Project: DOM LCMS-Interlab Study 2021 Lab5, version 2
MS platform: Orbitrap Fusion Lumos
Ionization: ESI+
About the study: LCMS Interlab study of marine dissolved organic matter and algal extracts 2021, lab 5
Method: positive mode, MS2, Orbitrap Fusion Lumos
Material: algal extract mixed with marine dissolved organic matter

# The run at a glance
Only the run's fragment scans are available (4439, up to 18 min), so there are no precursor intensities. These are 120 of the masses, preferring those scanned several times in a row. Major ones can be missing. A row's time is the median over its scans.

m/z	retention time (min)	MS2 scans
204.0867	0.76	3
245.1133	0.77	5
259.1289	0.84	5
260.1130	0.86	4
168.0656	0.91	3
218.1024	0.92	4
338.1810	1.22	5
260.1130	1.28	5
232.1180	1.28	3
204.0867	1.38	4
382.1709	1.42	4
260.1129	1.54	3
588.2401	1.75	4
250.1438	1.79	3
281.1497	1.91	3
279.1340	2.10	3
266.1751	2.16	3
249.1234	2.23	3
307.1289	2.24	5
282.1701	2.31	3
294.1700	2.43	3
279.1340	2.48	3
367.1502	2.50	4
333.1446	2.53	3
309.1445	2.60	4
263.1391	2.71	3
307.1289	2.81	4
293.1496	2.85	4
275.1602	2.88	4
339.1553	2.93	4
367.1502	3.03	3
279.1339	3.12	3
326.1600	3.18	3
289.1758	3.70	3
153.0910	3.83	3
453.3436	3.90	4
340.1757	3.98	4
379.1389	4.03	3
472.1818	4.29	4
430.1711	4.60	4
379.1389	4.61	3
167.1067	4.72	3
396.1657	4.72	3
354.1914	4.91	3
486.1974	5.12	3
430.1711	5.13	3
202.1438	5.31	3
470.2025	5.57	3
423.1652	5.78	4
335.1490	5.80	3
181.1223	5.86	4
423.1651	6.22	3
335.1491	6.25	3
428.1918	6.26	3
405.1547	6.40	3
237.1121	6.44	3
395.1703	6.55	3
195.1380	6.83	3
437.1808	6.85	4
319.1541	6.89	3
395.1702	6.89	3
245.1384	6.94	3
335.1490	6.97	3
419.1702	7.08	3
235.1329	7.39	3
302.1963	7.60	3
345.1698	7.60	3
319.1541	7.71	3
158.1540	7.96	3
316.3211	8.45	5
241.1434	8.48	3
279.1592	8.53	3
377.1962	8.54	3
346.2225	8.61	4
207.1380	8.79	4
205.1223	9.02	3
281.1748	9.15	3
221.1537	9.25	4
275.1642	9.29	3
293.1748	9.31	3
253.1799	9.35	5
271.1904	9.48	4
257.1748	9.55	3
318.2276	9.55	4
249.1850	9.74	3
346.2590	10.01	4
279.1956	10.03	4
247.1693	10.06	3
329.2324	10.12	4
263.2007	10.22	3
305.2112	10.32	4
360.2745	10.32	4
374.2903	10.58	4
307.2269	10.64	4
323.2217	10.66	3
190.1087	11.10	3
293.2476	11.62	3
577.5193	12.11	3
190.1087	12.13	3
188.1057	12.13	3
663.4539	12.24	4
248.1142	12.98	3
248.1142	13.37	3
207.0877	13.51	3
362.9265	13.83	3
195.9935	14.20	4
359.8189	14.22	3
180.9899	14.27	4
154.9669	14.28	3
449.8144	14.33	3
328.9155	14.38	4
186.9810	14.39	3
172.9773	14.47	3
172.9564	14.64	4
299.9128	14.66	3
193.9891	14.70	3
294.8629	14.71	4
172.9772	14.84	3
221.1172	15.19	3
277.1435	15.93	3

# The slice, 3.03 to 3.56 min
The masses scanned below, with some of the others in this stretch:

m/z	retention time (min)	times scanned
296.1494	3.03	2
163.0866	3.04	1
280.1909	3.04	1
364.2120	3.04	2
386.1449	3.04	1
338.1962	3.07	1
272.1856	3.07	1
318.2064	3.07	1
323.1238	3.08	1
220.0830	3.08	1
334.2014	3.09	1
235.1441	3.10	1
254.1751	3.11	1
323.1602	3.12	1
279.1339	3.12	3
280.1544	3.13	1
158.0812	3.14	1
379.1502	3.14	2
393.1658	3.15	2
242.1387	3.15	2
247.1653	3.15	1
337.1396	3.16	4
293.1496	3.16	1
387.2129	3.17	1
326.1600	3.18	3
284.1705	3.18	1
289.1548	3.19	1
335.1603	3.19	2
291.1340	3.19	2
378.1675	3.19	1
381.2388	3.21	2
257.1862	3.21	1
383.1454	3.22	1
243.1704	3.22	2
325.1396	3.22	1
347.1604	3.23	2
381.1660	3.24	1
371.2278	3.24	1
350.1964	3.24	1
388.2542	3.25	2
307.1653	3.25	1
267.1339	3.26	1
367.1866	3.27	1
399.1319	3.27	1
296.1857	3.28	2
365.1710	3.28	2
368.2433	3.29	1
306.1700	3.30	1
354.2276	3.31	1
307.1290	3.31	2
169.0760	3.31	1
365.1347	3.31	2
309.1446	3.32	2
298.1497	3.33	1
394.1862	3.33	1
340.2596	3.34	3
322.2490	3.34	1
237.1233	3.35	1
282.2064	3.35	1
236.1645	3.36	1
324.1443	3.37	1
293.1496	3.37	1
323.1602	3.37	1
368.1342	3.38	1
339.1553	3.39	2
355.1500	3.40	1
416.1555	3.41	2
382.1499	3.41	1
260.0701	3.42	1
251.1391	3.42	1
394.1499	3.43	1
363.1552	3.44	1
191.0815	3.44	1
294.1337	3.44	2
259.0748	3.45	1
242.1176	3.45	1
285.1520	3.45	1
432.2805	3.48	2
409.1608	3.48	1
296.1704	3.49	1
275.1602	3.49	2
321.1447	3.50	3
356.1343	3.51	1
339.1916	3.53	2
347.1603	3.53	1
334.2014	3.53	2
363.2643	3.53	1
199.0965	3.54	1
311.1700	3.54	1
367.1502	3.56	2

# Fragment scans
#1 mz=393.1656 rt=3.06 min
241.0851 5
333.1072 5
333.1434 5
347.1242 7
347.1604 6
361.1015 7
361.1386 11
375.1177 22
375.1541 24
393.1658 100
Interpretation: Tentative composition C19H25N2O7+. Confidence 0.65.
Peaks:
- 393.1658 precursor
- 375.1541 C19H23N2O6+ loss of H2O
- 361.1386 C18H21N2O6+ loss of CH4O
- 333.1434 C17H21N2O5+ loss of C2H4O2
- 333.1072 C16H17N2O6+ loss of C3H8O
- 241.0851 C15H13O3+

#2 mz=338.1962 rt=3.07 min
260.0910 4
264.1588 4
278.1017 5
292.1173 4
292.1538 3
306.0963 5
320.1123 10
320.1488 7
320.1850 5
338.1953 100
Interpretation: Tentative composition C18H28NO5+. Another ion of the same compound would help confirm this.

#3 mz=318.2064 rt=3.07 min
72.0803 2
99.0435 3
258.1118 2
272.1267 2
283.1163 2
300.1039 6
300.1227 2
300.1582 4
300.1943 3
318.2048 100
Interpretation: Tentative composition C19H28NO3+. A better scan would help confirm this.

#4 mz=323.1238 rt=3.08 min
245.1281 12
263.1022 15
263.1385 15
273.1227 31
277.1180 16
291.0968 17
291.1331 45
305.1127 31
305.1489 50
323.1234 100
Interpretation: Tentative composition C15H19N2O6+. Confidence 0.76.
Peaks:
- 323.1234 precursor
- 305.1127 C15H17N2O5+ loss of H2O
- 291.0968 C14H15N2O5+ loss of CH4O
- 277.1180 C14H17N2O4+ loss of CH2O2
- 263.1022 C13H15N2O4+ loss of C2H4O2
- 245.1281 C14H17N2O2+ loss of CH2O4

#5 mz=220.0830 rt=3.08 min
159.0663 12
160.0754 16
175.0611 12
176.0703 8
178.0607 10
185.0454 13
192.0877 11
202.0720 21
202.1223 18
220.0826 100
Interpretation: Tentatively 2-amino-6-propanoyl-3H-pteridin-4-one, CCC(=O)c1cnc2nc(N)[nH]c(=O)c2n1 or a related isomer (C9H9N5O2, [M+H]+).

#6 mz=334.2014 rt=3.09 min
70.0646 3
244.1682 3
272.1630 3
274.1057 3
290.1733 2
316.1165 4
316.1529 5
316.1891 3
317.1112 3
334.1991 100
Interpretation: Tentative composition C19H28NO4+.

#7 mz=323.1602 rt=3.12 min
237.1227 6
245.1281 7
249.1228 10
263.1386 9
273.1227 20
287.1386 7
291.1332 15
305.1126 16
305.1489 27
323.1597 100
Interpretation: Tentative composition C16H23N2O5+. Confidence 0.81.
Peaks:
- 323.1597 precursor
- 305.1489 C16H21N2O4+ loss of H2O
- 291.1332 C15H19N2O4+ loss of CH4O
- 287.1386 C16H19N2O3+ loss of 2 H2O
- 273.1227 C15H17N2O3+
- 263.1386 C14H19N2O3+ loss of C2H4O2
- 249.1228 C13H17N2O3+ loss of C3H6O2
- 245.1281 C14H17N2O2+ loss of C2H6O3
- 237.1227 C12H17N2O3+ loss of C4H6O2

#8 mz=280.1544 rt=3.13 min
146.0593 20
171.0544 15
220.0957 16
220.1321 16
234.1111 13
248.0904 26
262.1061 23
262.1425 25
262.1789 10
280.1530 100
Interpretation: Composition C15H22NO4+; not identified further. Confidence 0.99.
Peaks:
- 280.1530 precursor
- 262.1425 C15H20NO3+ loss of H2O
- 234.1111 C13H16NO3+ loss of C2H6O
- 220.1321 C13H18NO2+ loss of C2H4O2
- 220.0957 C12H14NO3+ loss of C3H8O
- 146.0593 C9H8NO+

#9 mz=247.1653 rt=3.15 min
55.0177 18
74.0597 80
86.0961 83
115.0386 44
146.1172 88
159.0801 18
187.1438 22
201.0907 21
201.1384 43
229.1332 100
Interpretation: Tentative composition C11H23N2O4+. The call may need more than this one scan. Confidence 0.81.
Peaks:
- 187.1438 C9H19N2O2+ loss of C2H4O2
- 146.1172 C7H16NO2+
- 115.0386 C5H7O3+
- 86.0961 C5H12N+
- 74.0597 C3H8NO+
- 55.0177 C3H3O+

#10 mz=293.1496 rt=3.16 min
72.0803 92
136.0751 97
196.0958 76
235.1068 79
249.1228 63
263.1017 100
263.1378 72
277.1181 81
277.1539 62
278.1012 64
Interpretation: Reads as calcium adduct ion (CaC9H25N4O4+). Confidence 0.58.

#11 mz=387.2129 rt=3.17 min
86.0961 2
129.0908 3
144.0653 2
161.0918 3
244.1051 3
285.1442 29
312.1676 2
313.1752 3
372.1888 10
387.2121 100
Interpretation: Formula candidates: C18H31N2O7+ 0.60. Top candidate: [M+H]+ of C18H30N2O7. Assuming C18H31N2O7+: assigned product ions: 313.1752 C15H25N2O5+, 285.1442 C13H21N2O5+, 161.0918 C6H13N2O3+, 144.0653 C6H10NO3+, 129.0908 C7H13O2+, 86.0961 C5H12N+.

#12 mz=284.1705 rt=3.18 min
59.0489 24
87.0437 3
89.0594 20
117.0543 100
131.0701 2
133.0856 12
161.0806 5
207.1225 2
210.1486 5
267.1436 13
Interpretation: [M+NH4]+ of C11H22O7; best candidate, uncertain: COC(=O)COCCOCCOCCOCCO. Confidence 0.68. Class: Carboxylic acids and derivatives.
Peaks:
- 267.1436 C11H23O7+ loss of NH3
- 133.0856 C6H13O3+
- 117.0543 C5H9O3+
- 89.0594 C4H9O2+
- 59.0489 C3H7O+
Chance of each structure for C11H22O7 [M+NH4]+:
- COC(=O)COCCOCCOCCOCCO: 0.68
- not listed: 0.32

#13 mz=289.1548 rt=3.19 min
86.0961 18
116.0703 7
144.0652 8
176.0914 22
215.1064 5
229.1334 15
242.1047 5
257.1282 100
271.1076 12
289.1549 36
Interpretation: [M+H]+ of C16H20N2O3; best candidate, uncertain: COC(=O)c1ccc(C)cc1C1=NC(C)(C(C)C)C(=O)N1. Confidence 0.56.
Peaks:
- 289.1549 precursor
- 257.1282 C15H17N2O2+ loss of CH4O
- 229.1334 C14H17N2O+ loss of C2H4O2
- 215.1064 C14H15O2+ loss of C2H6N2O
- 144.0652 C6H10NO3+
- 116.0703 C5H10NO2+
- 86.0961 C5H12N+
Chance of each structure for C16H20N2O3 [M+H]+:
- COC(=O)c1ccc(C)cc1C1=NC(C)(C(C)C)C(=O)N1: 0.56
- Imazamethabenz methyl (meta), COC(=O)c1cc(C)ccc1C1=NC(C)(C(C)C)C(=O)N1: 0.16
- Rollipyrrole, C=CC1=C(C)C(=O)NC1(C=C1NC(=O)C(CC)=C1C)OC: 0.06
- CCC1=C(C)C(=O)NC1=Cc1[nH]c(C)c(C(=O)OC)c1C: 0.04
- not listed: 0.18

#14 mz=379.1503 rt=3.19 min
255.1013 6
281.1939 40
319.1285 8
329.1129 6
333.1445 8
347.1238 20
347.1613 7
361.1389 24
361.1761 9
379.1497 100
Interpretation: Composition C18H23N2O7+; not identified further. A better scan would help confirm this. Confidence 0.96.
Peaks:
- 379.1497 precursor
- 361.1389 C18H21N2O6+ loss of H2O
- 347.1238 C17H19N2O6+ loss of CH4O
- 333.1445 C17H21N2O5+ loss of CH2O2
- 329.1129 C17H17N2O5+
- 319.1285 C16H19N2O5+ loss of C2H4O2
- 255.1013 C16H15O3+

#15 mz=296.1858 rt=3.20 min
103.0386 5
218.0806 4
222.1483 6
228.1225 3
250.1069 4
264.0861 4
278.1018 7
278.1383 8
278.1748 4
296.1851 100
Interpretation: Losses from the precursor: H2O to 278.1748, C5H8 to 228.1225. Low-mass fragments fit 103.0386 C4H7O3+.

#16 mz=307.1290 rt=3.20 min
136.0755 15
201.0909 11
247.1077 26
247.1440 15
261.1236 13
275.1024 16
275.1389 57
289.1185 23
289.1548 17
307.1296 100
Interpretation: Composition C15H19N2O5+; not identified further. Confidence 0.99.
Peaks:
- 307.1296 precursor
- 289.1185 C15H17N2O4+ loss of H2O
- 275.1024 C14H15N2O4+ loss of CH4O
- 261.1236 C14H17N2O3+ loss of CH2O2
- 247.1077 C13H15N2O3+ loss of C2H4O2
- 201.0909 C13H13O2+
- 136.0755 C8H10NO+

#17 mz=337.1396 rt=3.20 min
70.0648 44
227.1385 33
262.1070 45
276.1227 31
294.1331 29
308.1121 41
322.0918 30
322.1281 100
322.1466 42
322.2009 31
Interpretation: Tentative composition C16H21N2O6+. Confidence 0.50.
Peaks:
- 308.1121 C15H18NO6+ loss of CH3N
- 294.1331 C15H20NO5+ loss of HNCO
- 276.1227 C15H18NO4+ loss of CH3NO2
- 262.1070 C14H16NO4+ loss of C2H5NO2
- 70.0648 C4H8N+

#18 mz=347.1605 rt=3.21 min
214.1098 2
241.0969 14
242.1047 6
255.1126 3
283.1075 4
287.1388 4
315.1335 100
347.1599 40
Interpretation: Tentatively COc1cc(-c2nc3c(n2O)C(=O)CC(C)(C)C3)cc(OC)c1OC or a related isomer (C18H22N2O5, [M+H]+). Confidence 0.52.
Peaks:
- 347.1599 precursor
- 315.1335 C17H19N2O4+ loss of CH4O
- 287.1388 C16H19N2O3+ loss of C2H4O2
- 283.1075 C16H15N2O3+
- 241.0969 C14H13N2O2+

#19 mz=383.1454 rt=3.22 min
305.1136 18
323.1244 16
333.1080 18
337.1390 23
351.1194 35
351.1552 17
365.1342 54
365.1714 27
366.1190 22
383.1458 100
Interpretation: Likely metal adduct ion. Confidence 0.70.

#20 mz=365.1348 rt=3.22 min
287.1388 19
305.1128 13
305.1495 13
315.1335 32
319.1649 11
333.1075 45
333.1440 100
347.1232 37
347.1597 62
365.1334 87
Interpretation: Losses from the precursor: H2O to 347.1232, CH4O to 333.1075, C2H4O2 to 305.1128.

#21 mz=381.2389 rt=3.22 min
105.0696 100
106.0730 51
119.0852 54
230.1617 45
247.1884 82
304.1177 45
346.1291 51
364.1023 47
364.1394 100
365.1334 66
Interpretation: Low-mass fragments fit 119.0852 C9H11+, 105.0696 C8H9+.

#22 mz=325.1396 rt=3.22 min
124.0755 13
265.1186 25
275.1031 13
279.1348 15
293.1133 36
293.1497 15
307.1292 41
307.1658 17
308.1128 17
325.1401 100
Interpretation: Composition C15H21N2O6+; not identified further. Confidence 1.00.
Peaks:
- 325.1401 precursor
- 308.1128 C15H18NO6+ loss of NH3
- 293.1133 C14H17N2O5+ loss of CH4O
- 265.1186 C13H17N2O4+ loss of C2H4O2
- 124.0755 C7H10NO+

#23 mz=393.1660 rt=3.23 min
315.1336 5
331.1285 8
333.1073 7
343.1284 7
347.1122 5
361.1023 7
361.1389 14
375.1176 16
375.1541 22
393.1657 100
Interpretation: Tentative composition C19H25N2O7+. A better scan would help confirm this. Confidence 0.80.
Peaks:
- 393.1657 precursor
- 375.1541 C19H23N2O6+ loss of H2O
- 361.1389 C18H21N2O6+ loss of CH4O
- 347.1122 C18H19O7+ loss of CH6N2
- 343.1284 C18H19N2O5+
- 333.1073 C16H17N2O6+ loss of C3H8O
- 331.1285 C17H19N2O5+ loss of C2H6O2
- 315.1336 C17H19N2O4+ loss of C2H6O3

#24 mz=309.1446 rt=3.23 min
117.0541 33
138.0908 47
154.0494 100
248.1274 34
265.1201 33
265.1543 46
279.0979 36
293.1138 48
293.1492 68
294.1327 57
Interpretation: Composition C15H21N2O5+; not identified further. A better scan would help confirm this. Confidence 0.92.
Peaks:
- 265.1543 C14H21N2O3+ loss of CO2
- 248.1274 C14H18NO3+ loss of CH3NO2
- 154.0494 C7H8NO3+
- 138.0908 C8H12NO+
- 117.0541 C5H9O3+

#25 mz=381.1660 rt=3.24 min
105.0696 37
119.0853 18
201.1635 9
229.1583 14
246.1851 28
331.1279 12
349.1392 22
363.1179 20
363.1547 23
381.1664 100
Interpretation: Composition C18H25N2O7+; not identified further. A better scan would help confirm this. Confidence 0.97.
Peaks:
- 381.1664 precursor
- 363.1547 C18H23N2O6+ loss of H2O
- 349.1392 C17H21N2O6+ loss of CH4O
- 331.1279 C17H19N2O5+
- 246.1851 C16H24NO+
- 229.1583 C16H21O+
- 201.1635 C15H21+
- 119.0853 C9H11+
- 105.0696 C8H9+

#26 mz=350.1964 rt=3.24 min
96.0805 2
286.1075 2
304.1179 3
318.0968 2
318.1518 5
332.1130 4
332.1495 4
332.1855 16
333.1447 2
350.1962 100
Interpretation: Tentative composition C19H28NO5+. A better scan would help confirm this.

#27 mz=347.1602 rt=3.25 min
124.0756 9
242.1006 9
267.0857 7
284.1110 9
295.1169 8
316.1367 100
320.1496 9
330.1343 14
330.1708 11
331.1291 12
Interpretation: Composition C18H23N2O5+; not identified further. A better scan would help confirm this. Much of the strong signal is not assigned to this ion.

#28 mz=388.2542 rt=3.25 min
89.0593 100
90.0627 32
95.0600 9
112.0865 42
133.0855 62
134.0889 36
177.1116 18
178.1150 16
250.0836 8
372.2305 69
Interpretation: Likely Octaethylene glycol, OCCOCCOCCOCCOCCOCCOCCOCCO (C16H34O9, [M+NH4]+). Much of the strong signal is not assigned to this ion.

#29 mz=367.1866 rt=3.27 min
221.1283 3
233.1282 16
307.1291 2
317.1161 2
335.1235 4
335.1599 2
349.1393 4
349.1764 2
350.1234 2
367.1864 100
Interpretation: Tentative composition C18H27N2O6+. Another ion of the same compound would help confirm this. Confidence 0.81.
Peaks:
- 367.1864 precursor
- 335.1599 C17H23N2O5+ loss of CH4O
- 307.1291 C15H19N2O5+ loss of C3H8O
- 233.1282 C13H17N2O2+
- 221.1283 C12H17N2O2+

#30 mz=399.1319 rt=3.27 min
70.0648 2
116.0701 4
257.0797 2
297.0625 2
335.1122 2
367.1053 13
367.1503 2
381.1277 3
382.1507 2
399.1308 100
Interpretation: Reads as calcium adduct ion (CaC17H27O8+). Confidence 0.65.

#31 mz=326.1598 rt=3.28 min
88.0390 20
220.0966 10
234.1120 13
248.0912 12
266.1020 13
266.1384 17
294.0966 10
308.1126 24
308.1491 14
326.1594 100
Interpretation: Composition C16H24NO6+; not identified further. Confidence 0.91.
Peaks:
- 326.1594 precursor
- 308.1491 C16H22NO5+ loss of H2O
- 266.1384 C14H20NO4+ loss of C2H4O2
- 266.1020 C13H16NO5+ loss of C3H8O
- 248.0912 C13H14NO4+
- 234.1120 C13H16NO3+ loss of C3H8O3
- 220.0966 C12H14NO3+
- 88.0390 C3H6NO2+

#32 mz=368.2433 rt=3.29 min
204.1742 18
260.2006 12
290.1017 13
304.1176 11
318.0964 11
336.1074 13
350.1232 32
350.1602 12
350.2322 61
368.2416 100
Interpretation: Tentative composition C20H34NO5+.

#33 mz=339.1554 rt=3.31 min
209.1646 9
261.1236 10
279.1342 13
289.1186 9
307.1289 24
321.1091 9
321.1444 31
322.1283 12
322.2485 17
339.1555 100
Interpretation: Tentative composition C16H23N2O6+. Confidence 0.87.
Peaks:
- 339.1555 precursor
- 322.1283 C16H20NO6+ loss of NH3
- 321.1444 C16H21N2O5+ loss of H2O
- 307.1289 C15H19N2O5+ loss of CH4O
- 279.1342 C14H19N2O4+ loss of C2H4O2
- 261.1236 C14H17N2O3+ loss of C2H6O3
- 209.1646 C12H21N2O+

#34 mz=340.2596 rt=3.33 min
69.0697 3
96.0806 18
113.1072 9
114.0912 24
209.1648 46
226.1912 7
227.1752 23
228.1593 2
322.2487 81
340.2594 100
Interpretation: Likely O=C1CCCCCNC(=O)CCCCCNC(=O)CCCCCN1 (C18H33N3O3, [M+H]+). Confidence 0.75.
Peaks:
- 340.2594 precursor
- 322.2487 C18H32N3O2+ loss of H2O
- 227.1752 C12H23N2O2+
- 226.1912 C12H24N3O+
- 209.1648 C12H21N2O+
- 114.0912 C6H12NO+
- 113.1072 C6H13N2+
- 96.0806 C6H10N+
- 69.0697 C5H9+
Chance of each structure for C18H33N3O3 [M+H]+:
- O=C1CCCCCNC(=O)CCCCCNC(=O)CCCCCN1: 0.75
- not listed: 0.25

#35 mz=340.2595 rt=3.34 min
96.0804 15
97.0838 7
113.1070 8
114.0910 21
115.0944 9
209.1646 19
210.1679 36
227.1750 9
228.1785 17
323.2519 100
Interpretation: Composition C18H34N3O3+; not identified further. A better scan would help confirm this. Much of the strong signal is not assigned to this ion.

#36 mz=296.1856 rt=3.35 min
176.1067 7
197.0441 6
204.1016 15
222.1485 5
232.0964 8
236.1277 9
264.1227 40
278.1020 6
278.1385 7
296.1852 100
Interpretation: No confident match or formula.

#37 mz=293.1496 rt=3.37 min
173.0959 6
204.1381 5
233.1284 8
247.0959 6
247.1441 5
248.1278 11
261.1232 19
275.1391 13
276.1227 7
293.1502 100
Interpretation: Likely formula C15H20N2O4 ([M+H]+, ion C15H21N2O4+). Confidence 0.80.
Peaks:
- 293.1502 precursor
- 276.1227 C15H18NO4+ loss of NH3
- 275.1391 C15H19N2O3+ loss of H2O
- 261.1232 C14H17N2O3+ loss of CH4O
- 248.1278 C14H18NO3+ loss of CH3NO
- 247.1441 C14H19N2O2+ loss of CH2O2
- 247.0959 C14H15O4+ loss of CH6N2
- 233.1284 C13H17N2O2+ loss of C2H4O2
- 204.1381 C13H18NO+ loss of C2H3NO3
- 173.0959 C12H13O+
Chance of each structure for C15H20N2O4 [M+H]+:
- Bripiodionen, CC(C)C1OC(=C2C(=O)C(CC(N)=O)N=C2O)C=CC1C: 0.09
- Epiderstatin, CC1CC(C)C(O)=NC1=CC(=O)CC1CC(=O)N=C(O)C1: 0.09
- not listed: 0.82

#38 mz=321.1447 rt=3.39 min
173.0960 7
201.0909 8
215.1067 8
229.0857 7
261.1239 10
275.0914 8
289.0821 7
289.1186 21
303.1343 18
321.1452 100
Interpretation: Composition C16H21N2O5+; not identified further. A better scan would help confirm this. Confidence 0.94.
Peaks:
- 321.1452 precursor
- 289.1186 C15H17N2O4+ loss of CH4O
- 275.0914 C15H15O5+ loss of CH6N2
- 229.0857 C14H13O3+ loss of C2H8N2O2
- 215.1067 C14H15O2+
- 201.0909 C13H13O2+
- 173.0960 C12H13O+
Chance of each structure:
- Pyriferine b, C=C1CCC(OC)C(=O)C1=C(O)C1(C)NC(=O)CCC(N)C(=O)O1 as [M+H-H2O]+: 0.16
- CC1CCC2C(OC(=O)C23CCN=N3)C(C)(O)C12C=CC(=O)O2 as [M+H]+: 0.03
- CC1CCC2C(OC(=O)C23CCN=N3)C2(C)OC(=O)C=CC12O as [M+H]+: 0.03
- not listed: 0.78

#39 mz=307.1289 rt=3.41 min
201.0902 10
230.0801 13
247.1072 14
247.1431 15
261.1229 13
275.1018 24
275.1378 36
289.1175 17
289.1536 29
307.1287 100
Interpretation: Composition C15H19N2O5+; not identified further. Confidence 0.99.
Peaks:
- 307.1287 precursor
- 289.1175 C15H17N2O4+ loss of H2O
- 275.1018 C14H15N2O4+ loss of CH4O
- 261.1229 C14H17N2O3+ loss of CH2O2
- 247.1072 C13H15N2O3+ loss of C2H4O2
- 230.0801 C13H12NO3+ loss of C2H7NO2
- 201.0902 C13H13O2+

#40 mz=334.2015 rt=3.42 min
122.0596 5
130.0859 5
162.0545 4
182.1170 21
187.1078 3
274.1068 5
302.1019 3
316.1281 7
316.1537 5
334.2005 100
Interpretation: Tentative composition C19H28NO4+. Confidence 0.86.
Peaks:
- 334.2005 precursor
- 182.1170 C10H16NO2+
- 162.0545 C9H8NO2+
- 130.0859 C6H12NO2+
- 122.0596 C7H8NO+

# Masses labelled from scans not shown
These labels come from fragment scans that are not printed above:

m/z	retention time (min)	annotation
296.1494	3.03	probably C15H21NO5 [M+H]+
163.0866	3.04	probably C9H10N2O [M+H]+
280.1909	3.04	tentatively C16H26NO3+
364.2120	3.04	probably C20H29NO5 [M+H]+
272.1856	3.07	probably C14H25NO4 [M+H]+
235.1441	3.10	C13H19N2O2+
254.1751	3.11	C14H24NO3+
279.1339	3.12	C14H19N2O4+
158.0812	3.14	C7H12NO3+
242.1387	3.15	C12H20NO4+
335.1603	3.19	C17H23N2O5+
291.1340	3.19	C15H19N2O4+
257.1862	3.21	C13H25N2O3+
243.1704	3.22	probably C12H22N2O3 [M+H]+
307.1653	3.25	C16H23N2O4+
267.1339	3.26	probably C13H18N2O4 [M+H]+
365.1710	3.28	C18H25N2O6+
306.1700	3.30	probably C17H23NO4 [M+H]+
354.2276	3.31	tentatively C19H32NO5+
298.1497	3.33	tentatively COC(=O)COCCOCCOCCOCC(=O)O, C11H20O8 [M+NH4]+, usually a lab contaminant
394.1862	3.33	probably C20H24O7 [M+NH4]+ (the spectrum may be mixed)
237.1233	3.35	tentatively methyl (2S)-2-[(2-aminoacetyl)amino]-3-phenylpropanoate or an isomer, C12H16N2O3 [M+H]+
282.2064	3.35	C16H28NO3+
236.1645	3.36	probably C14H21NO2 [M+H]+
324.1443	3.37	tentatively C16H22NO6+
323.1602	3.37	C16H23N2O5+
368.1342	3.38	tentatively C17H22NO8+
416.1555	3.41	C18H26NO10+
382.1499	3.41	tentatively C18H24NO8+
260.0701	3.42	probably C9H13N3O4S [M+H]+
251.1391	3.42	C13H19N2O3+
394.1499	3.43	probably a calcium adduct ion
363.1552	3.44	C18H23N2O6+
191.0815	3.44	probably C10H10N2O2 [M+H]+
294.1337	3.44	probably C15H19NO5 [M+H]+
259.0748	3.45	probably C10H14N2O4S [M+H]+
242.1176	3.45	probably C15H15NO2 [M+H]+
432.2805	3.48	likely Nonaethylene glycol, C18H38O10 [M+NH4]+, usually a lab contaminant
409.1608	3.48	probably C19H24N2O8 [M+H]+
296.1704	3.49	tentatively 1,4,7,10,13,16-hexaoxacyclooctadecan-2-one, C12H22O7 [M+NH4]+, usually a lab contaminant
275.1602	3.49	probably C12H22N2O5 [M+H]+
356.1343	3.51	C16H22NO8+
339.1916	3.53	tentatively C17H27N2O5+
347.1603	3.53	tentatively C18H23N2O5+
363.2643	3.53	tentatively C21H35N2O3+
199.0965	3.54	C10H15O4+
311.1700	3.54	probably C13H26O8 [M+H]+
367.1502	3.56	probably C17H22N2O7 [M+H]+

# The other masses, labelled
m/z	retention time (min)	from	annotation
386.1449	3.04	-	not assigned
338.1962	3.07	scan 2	tentatively C18H28NO5+
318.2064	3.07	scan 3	tentatively C19H28NO3+
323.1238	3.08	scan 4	tentatively C15H19N2O6+
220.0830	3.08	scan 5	tentatively 2-amino-6-propanoyl-3H-pteridin-4-one or an isomer, C9H9N5O2 [M+H]+
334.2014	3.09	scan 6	tentatively C19H28NO4+
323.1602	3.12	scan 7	tentatively C16H23N2O5+
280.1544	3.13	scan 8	C15H22NO4+
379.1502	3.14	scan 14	probably C18H23N2O7+
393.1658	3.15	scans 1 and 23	tentatively C19H25N2O7+
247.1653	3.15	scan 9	tentatively C11H23N2O4+
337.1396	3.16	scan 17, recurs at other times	tentatively C16H21N2O6+ (perhaps background, or a peak's tail)
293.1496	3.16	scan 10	probably a calcium adduct ion
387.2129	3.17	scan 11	not assigned
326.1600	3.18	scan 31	C16H24NO6+
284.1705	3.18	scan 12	tentatively COC(=O)COCCOCCOCCOCCO, C11H22O7 [M+NH4]+, usually a lab contaminant
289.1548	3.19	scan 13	tentatively COC(=O)c1ccc(C)cc1C1=NC(C)(C(C)C)C(=O)N1, C16H20N2O3 [M+H]+
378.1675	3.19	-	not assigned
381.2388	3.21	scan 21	not assigned
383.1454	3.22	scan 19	probably a metal adduct ion
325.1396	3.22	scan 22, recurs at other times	C15H21N2O6+ (perhaps background, or a peak's tail)
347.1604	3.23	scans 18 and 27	tentatively COc1cc(-c2nc3c(n2O)C(=O)CC(C)(C)C3)cc(OC)c1OC or an isomer, C18H22N2O5 [M+H]+
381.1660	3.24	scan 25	probably C18H25N2O7+
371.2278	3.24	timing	probably [M+H]+ of the molecule that gives 388.2542 (likely Octaethylene glycol), usually a lab contaminant
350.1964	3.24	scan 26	tentatively C19H28NO5+
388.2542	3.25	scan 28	likely Octaethylene glycol, C16H34O9 [M+NH4]+ (the spectrum may be mixed), usually a lab contaminant
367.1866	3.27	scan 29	tentatively C18H27N2O6+
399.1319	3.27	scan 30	probably a calcium adduct ion
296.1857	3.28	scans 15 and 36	not assigned
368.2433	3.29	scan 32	tentatively C20H34NO5+
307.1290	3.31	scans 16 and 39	C15H19N2O5+
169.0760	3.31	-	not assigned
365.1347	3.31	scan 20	not assigned
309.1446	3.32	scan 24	probably C15H21N2O5+
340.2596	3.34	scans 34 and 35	likely O=C1CCCCCNC(=O)CCCCCNC(=O)CCCCCN1, C18H33N3O3 [M+H]+, usually a lab contaminant
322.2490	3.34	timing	probably [M+H-H2O]+ of the molecule that gives 340.2596 (likely O=C1CCCCCNC(=O)CCCCCNC(=O)CCCCCN1), usually a lab contaminant
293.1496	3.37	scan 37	probably C15H20N2O4 [M+H]+
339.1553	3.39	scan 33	tentatively C16H23N2O6+
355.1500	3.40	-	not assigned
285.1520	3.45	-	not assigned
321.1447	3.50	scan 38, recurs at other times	probably C16H21N2O5+ (perhaps background, or a peak's tail)
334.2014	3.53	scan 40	tentatively C19H28NO4+

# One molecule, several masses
- At 3.25 min, 2 masses probably come from one molecule, likely Octaethylene glycol (C16H34O9), usually a lab contaminant: 388.2542 [M+NH4]+ and 371.2278 [M+H]+.
- At 3.34 min, 2 masses probably come from one molecule, likely O=C1CCCCCNC(=O)CCCCCNC(=O)CCCCCN1 (C18H33N3O3), usually a lab contaminant: 340.2596 [M+H]+ and 322.2490 [M+H-H2O]+.